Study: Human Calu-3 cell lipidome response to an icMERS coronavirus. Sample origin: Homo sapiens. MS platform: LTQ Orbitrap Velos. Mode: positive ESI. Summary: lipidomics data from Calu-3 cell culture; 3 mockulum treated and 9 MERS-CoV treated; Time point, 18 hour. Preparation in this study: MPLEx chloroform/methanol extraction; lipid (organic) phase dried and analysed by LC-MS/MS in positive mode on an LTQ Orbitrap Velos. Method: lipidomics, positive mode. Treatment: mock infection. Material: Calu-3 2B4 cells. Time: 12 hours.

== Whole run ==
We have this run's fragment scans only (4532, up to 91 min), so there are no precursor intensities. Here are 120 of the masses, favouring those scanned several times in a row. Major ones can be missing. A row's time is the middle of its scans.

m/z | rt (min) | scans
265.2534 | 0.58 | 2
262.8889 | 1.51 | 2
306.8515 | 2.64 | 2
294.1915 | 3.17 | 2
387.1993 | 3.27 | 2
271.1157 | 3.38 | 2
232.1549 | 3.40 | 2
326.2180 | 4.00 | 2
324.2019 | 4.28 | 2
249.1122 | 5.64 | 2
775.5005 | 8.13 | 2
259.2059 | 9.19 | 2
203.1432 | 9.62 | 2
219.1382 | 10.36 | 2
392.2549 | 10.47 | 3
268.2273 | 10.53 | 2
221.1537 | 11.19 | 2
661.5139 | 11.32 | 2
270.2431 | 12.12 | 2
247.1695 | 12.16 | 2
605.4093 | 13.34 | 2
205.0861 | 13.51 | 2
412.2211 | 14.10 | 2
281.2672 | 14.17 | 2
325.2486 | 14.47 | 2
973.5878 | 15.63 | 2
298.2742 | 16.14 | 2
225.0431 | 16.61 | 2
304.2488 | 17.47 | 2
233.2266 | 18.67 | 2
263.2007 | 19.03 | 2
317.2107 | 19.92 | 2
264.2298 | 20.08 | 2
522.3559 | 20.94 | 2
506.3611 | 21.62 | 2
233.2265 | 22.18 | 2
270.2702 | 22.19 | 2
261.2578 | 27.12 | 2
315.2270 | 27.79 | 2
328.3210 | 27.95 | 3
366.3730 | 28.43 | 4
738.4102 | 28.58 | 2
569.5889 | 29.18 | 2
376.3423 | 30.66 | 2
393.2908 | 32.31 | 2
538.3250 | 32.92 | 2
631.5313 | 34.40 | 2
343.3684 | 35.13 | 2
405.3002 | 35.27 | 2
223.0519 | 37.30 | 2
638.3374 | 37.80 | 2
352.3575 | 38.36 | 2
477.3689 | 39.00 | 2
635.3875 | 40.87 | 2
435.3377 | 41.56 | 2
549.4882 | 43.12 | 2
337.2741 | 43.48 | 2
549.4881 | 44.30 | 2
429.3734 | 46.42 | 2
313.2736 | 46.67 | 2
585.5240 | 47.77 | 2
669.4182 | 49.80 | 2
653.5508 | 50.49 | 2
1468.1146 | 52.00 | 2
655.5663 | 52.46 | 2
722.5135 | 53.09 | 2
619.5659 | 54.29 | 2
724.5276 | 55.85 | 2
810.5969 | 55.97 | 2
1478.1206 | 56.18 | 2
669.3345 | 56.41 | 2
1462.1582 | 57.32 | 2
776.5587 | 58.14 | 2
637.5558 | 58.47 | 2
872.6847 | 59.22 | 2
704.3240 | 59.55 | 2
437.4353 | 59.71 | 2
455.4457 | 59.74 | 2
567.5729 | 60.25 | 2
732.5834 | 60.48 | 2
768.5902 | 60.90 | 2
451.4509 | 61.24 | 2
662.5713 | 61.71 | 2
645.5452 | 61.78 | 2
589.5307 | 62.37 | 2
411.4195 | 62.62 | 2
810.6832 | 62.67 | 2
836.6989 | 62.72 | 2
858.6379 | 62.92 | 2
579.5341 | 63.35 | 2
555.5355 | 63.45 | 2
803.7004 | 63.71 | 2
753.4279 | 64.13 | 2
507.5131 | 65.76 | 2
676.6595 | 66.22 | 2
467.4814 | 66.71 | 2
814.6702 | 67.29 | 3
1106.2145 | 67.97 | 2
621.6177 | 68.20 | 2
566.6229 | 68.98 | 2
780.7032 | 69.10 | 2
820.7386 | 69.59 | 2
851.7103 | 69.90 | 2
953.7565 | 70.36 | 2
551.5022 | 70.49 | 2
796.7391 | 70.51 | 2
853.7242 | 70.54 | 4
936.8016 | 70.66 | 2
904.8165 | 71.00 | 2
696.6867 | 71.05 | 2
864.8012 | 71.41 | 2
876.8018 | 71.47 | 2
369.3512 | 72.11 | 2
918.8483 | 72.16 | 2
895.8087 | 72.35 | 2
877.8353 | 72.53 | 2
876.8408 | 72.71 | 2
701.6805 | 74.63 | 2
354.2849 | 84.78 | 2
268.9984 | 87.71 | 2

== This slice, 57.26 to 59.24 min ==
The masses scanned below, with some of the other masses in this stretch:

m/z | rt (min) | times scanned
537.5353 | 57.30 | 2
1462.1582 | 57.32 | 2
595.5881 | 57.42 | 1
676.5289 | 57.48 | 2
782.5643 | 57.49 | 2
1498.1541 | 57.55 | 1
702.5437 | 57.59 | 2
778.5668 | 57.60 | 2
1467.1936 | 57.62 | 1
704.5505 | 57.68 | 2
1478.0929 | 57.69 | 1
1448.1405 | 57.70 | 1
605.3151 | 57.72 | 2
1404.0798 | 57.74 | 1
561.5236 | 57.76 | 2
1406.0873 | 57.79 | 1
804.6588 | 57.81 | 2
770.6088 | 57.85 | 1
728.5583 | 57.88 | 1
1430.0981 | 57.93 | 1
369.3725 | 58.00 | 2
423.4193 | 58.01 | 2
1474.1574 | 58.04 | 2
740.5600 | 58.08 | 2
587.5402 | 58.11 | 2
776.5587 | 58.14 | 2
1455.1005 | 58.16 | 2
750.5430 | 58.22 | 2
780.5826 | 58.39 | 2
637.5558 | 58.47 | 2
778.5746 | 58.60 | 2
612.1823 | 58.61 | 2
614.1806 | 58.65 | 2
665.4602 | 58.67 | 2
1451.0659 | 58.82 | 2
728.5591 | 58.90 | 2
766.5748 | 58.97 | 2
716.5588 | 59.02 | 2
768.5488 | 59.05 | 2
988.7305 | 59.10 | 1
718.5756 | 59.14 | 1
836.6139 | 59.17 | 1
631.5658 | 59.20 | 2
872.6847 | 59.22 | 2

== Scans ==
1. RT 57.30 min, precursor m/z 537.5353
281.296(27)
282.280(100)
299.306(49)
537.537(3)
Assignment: [M+H]+ of C34H68N2O2; probably N-[2-(hexadecanoylamino)ethyl]hexadecanamide, CCCCCCCCCCCCCCCC(=O)NCCNC(=O)CCCCCCCCCCCCCCC or a near isomer. Class: Fatty Acyls.
Annotated peaks:
  281.296 C18H37N2+
  282.280 C18H36NO+
  299.306 C18H39N2O+
  537.537 precursor

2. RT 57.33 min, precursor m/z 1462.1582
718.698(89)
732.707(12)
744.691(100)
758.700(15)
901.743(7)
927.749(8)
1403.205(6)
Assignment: Tentative composition C80H164N2NaO14P2+. Another ion of the same compound would help confirm this. Some main peaks are unassigned, so the spectrum may be mixed.

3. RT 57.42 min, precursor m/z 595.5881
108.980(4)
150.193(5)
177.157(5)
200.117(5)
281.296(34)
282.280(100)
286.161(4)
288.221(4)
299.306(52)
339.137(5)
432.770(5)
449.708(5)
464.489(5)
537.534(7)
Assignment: Candidate ion formulas, none certain: C36H75N4O2+, score 0.17.

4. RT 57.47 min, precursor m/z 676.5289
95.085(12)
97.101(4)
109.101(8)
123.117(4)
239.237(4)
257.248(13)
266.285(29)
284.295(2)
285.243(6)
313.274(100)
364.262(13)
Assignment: Likely formula C37H74NO7P ([M+H]+, ion C37H75NO7P+). Class: Glycerophospholipids.
Annotated peaks:
  95.085 C7H11+
  109.101 C8H13+
  123.117 C9H15+
  239.237 C16H31O+
  257.248 C16H33O2+
  266.285 C18H36N+
  285.243 C17H33O3+
  313.274 C19H37O3+
  364.262 C18H39NO4P+

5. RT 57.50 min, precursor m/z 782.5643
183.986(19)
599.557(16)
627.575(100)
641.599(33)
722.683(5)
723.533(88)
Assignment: Tentative composition C42H82NNaO8P+. This scan alone may not settle the call.
Annotated peaks:
  641.599 C40H82O3P+

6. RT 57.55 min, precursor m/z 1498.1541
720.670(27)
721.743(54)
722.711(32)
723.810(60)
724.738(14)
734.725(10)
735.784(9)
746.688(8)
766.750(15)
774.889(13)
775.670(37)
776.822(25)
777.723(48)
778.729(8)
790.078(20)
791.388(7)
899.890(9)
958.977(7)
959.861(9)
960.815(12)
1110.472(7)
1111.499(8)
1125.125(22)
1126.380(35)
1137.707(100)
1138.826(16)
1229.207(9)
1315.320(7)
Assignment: Tentative composition C82H164NO17P2+. What was isolated is the M+1 isotope of that ion.

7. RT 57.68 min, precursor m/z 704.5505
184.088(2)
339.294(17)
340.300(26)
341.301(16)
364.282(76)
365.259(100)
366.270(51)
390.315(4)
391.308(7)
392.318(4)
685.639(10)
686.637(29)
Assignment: Tentative composition C39H77NO7P+. What was isolated is the M+2 isotope of that ion.

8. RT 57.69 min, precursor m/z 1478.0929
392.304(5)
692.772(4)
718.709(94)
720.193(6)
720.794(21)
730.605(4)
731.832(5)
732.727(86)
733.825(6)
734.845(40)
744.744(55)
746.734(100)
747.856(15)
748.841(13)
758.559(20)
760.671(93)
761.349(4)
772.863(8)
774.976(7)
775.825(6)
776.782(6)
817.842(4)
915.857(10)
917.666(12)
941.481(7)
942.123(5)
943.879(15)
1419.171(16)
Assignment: Tentative composition C82H156N2NaO14P2+. Another ion of the same compound would help confirm this. Some main peaks are unassigned, so the spectrum may be mixed.

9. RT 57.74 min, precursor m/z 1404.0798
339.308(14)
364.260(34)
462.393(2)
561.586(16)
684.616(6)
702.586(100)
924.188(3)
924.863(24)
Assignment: The ion is C78H153N2O14P2+. Another ion of the same compound would help confirm this. Some main peaks are unassigned, so the spectrum may be mixed.

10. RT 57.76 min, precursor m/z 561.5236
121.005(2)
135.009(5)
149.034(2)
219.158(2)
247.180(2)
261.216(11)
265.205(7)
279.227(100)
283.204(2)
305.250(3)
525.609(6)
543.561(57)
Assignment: Tentative composition C37H69O3+. This scan alone may not settle the call. Some main peaks are unassigned, so the spectrum may be mixed.

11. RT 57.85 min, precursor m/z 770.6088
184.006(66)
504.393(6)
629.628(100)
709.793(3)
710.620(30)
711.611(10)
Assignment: Tentative composition C44H85NO7P+. This scan alone may not settle the call.

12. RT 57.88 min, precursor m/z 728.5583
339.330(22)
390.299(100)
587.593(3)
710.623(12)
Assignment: Tentatively the lipid PE 36:1 (C41H80NO8P, [M+H-H2O]+). This scan alone may not settle the call.
Annotated peaks:
  390.299 C24H40NO3+

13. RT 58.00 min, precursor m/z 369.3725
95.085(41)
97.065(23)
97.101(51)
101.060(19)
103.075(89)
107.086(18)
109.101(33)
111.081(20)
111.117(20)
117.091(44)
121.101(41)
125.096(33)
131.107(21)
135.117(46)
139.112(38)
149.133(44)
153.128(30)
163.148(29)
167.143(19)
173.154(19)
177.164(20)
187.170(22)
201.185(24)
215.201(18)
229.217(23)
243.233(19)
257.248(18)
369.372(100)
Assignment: Tentative composition C24H49O2+. Class: Fatty Acyls.
Annotated peaks:
  95.085 C7H11+
  97.065 C6H9O+
  97.101 C7H13+
  101.060 C5H9O2+
  103.075 C5H11O2+
  107.086 C8H11+
  109.101 C8H13+
  111.081 C7H11O+
  111.117 C8H15+
  117.091 C6H13O2+
  121.101 C9H13+
  125.096 C8H13O+
  131.107 C7H15O2+
  135.117 C10H15+
  139.112 C9H15O+
  149.133 C11H17+
  153.128 C10H17O+
  163.148 C12H19+
  167.143 C11H19O+
  173.154 C10H21O2+
  177.164 C13H21+
  187.170 C11H23O2+
  201.185 C12H25O2+
  215.201 C13H27O2+
  229.217 C14H29O2+
  243.233 C15H31O2+
  257.248 C16H33O2+
  369.372 precursor

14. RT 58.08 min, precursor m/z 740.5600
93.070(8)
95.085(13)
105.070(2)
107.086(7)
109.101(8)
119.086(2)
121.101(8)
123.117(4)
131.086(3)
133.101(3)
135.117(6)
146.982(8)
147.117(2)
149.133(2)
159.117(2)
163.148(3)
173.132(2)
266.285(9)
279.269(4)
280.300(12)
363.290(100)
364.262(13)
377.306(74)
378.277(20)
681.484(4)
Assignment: The ion is C42H79NO7P+. Class: Glycerophospholipids.
Annotated peaks:
  93.070 C7H9+
  95.085 C7H11+
  107.086 C8H11+
  109.101 C8H13+
  121.101 C9H13+
  135.117 C10H15+
  266.285 C18H36N+
  280.300 C19H38N+
  363.290 C23H39O3+
  364.262 C18H39NO4P+
  377.306 C24H41O3+
  378.277 C19H41NO4P+
  681.484 C39H70O7P+ loss of C3H9N

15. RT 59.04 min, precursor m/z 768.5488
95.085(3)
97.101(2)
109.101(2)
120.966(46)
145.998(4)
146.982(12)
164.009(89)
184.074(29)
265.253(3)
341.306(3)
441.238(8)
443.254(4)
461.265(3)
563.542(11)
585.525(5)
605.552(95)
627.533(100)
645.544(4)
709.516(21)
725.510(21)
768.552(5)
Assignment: The ion is C41H80NNaO8P+. Class: Glycerophospholipids.
Annotated peaks:
  145.998 C2H6NNaO3P+
  146.982 C2H5NaO4P+
  164.009 C2H8NNaO4P+
  441.238 C21H39NaO6P+
  563.542 C37H71O3+
  605.552 C39H73O4+
  627.533 C39H72NaO4+
  645.544 C39H74NaO5+
  725.510 C39H75NaO8P+ loss of C2H5N
  768.552 precursor

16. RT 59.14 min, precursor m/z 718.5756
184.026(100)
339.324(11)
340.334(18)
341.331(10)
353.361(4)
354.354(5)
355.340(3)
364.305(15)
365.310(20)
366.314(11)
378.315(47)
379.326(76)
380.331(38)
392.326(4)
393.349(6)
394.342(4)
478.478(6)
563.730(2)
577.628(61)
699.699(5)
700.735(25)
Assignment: Tentative composition C40H81NO7P+. This scan alone may not settle the call.

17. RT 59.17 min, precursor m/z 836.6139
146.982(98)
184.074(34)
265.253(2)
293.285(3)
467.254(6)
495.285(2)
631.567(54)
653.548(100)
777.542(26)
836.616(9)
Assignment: Likely formula C46H88NO8P ([M+Na]+, ion C46H88NNaO8P+). Class: Glycerophospholipids. This scan alone may not settle the call.
Annotated peaks:
  146.982 C2H5NaO4P+
  467.254 C23H41NaO6P+
  777.542 C43H79NaO8P+ loss of C3H9N
  836.616 precursor

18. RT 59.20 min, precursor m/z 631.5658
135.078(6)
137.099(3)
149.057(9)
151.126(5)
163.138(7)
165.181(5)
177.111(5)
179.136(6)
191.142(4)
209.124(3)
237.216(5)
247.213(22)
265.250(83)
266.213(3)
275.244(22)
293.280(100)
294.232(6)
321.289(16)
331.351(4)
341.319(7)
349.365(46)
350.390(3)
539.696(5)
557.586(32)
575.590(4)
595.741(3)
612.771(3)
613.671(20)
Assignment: Tentative composition C41H75O4+.

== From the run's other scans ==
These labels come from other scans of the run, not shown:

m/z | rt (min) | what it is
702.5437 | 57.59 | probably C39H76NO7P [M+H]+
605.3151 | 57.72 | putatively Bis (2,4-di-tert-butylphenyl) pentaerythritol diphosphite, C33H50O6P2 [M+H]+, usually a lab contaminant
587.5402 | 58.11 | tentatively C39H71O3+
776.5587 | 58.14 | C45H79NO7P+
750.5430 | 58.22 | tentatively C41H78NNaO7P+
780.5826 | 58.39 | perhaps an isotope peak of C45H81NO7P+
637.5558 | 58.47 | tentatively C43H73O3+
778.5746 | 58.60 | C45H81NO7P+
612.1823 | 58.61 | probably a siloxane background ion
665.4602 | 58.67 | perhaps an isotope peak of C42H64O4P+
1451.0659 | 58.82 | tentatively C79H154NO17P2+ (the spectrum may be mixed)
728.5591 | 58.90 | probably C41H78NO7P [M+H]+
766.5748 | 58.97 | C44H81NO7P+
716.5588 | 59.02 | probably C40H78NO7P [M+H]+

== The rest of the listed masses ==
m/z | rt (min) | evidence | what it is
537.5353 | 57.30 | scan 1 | likely N-[2-(hexadecanoylamino)ethyl]hexadecanamide or an isomer, C34H68N2O2 [M+H]+, usually a lab contaminant
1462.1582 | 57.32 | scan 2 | tentatively C80H164N2NaO14P2+ (the spectrum may be mixed)
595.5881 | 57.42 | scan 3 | unknown
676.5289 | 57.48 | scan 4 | probably C37H74NO7P [M+H]+
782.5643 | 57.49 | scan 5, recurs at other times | tentatively C42H82NNaO8P+ (perhaps background, or a peak's tail)
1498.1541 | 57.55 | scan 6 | perhaps an isotope peak of C82H164NO17P2+
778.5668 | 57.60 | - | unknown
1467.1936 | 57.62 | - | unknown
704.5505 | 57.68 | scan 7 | perhaps an isotope peak of C39H77NO7P+
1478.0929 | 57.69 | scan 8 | tentatively C82H156N2NaO14P2+ (the spectrum may be mixed)
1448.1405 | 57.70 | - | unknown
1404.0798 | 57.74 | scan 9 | probably C78H153N2O14P2+ (the spectrum may be mixed)
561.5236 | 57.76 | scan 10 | tentatively C37H69O3+ (the spectrum may be mixed)
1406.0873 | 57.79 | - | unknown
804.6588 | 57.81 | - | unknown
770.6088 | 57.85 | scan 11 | tentatively C44H85NO7P+
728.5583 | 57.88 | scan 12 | tentatively PE 36:1, C41H80NO8P [M+H-H2O]+
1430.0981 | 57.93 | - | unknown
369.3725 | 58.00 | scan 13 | tentatively C24H49O2+
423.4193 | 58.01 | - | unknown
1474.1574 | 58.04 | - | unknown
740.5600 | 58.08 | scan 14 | C42H79NO7P+
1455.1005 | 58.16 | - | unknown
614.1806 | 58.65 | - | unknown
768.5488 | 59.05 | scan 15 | C41H80NNaO8P+
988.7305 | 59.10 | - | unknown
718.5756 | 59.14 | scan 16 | tentatively C40H81NO7P+
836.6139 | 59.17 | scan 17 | probably C46H88NO8P [M+Na]+
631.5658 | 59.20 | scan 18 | tentatively C41H75O4+
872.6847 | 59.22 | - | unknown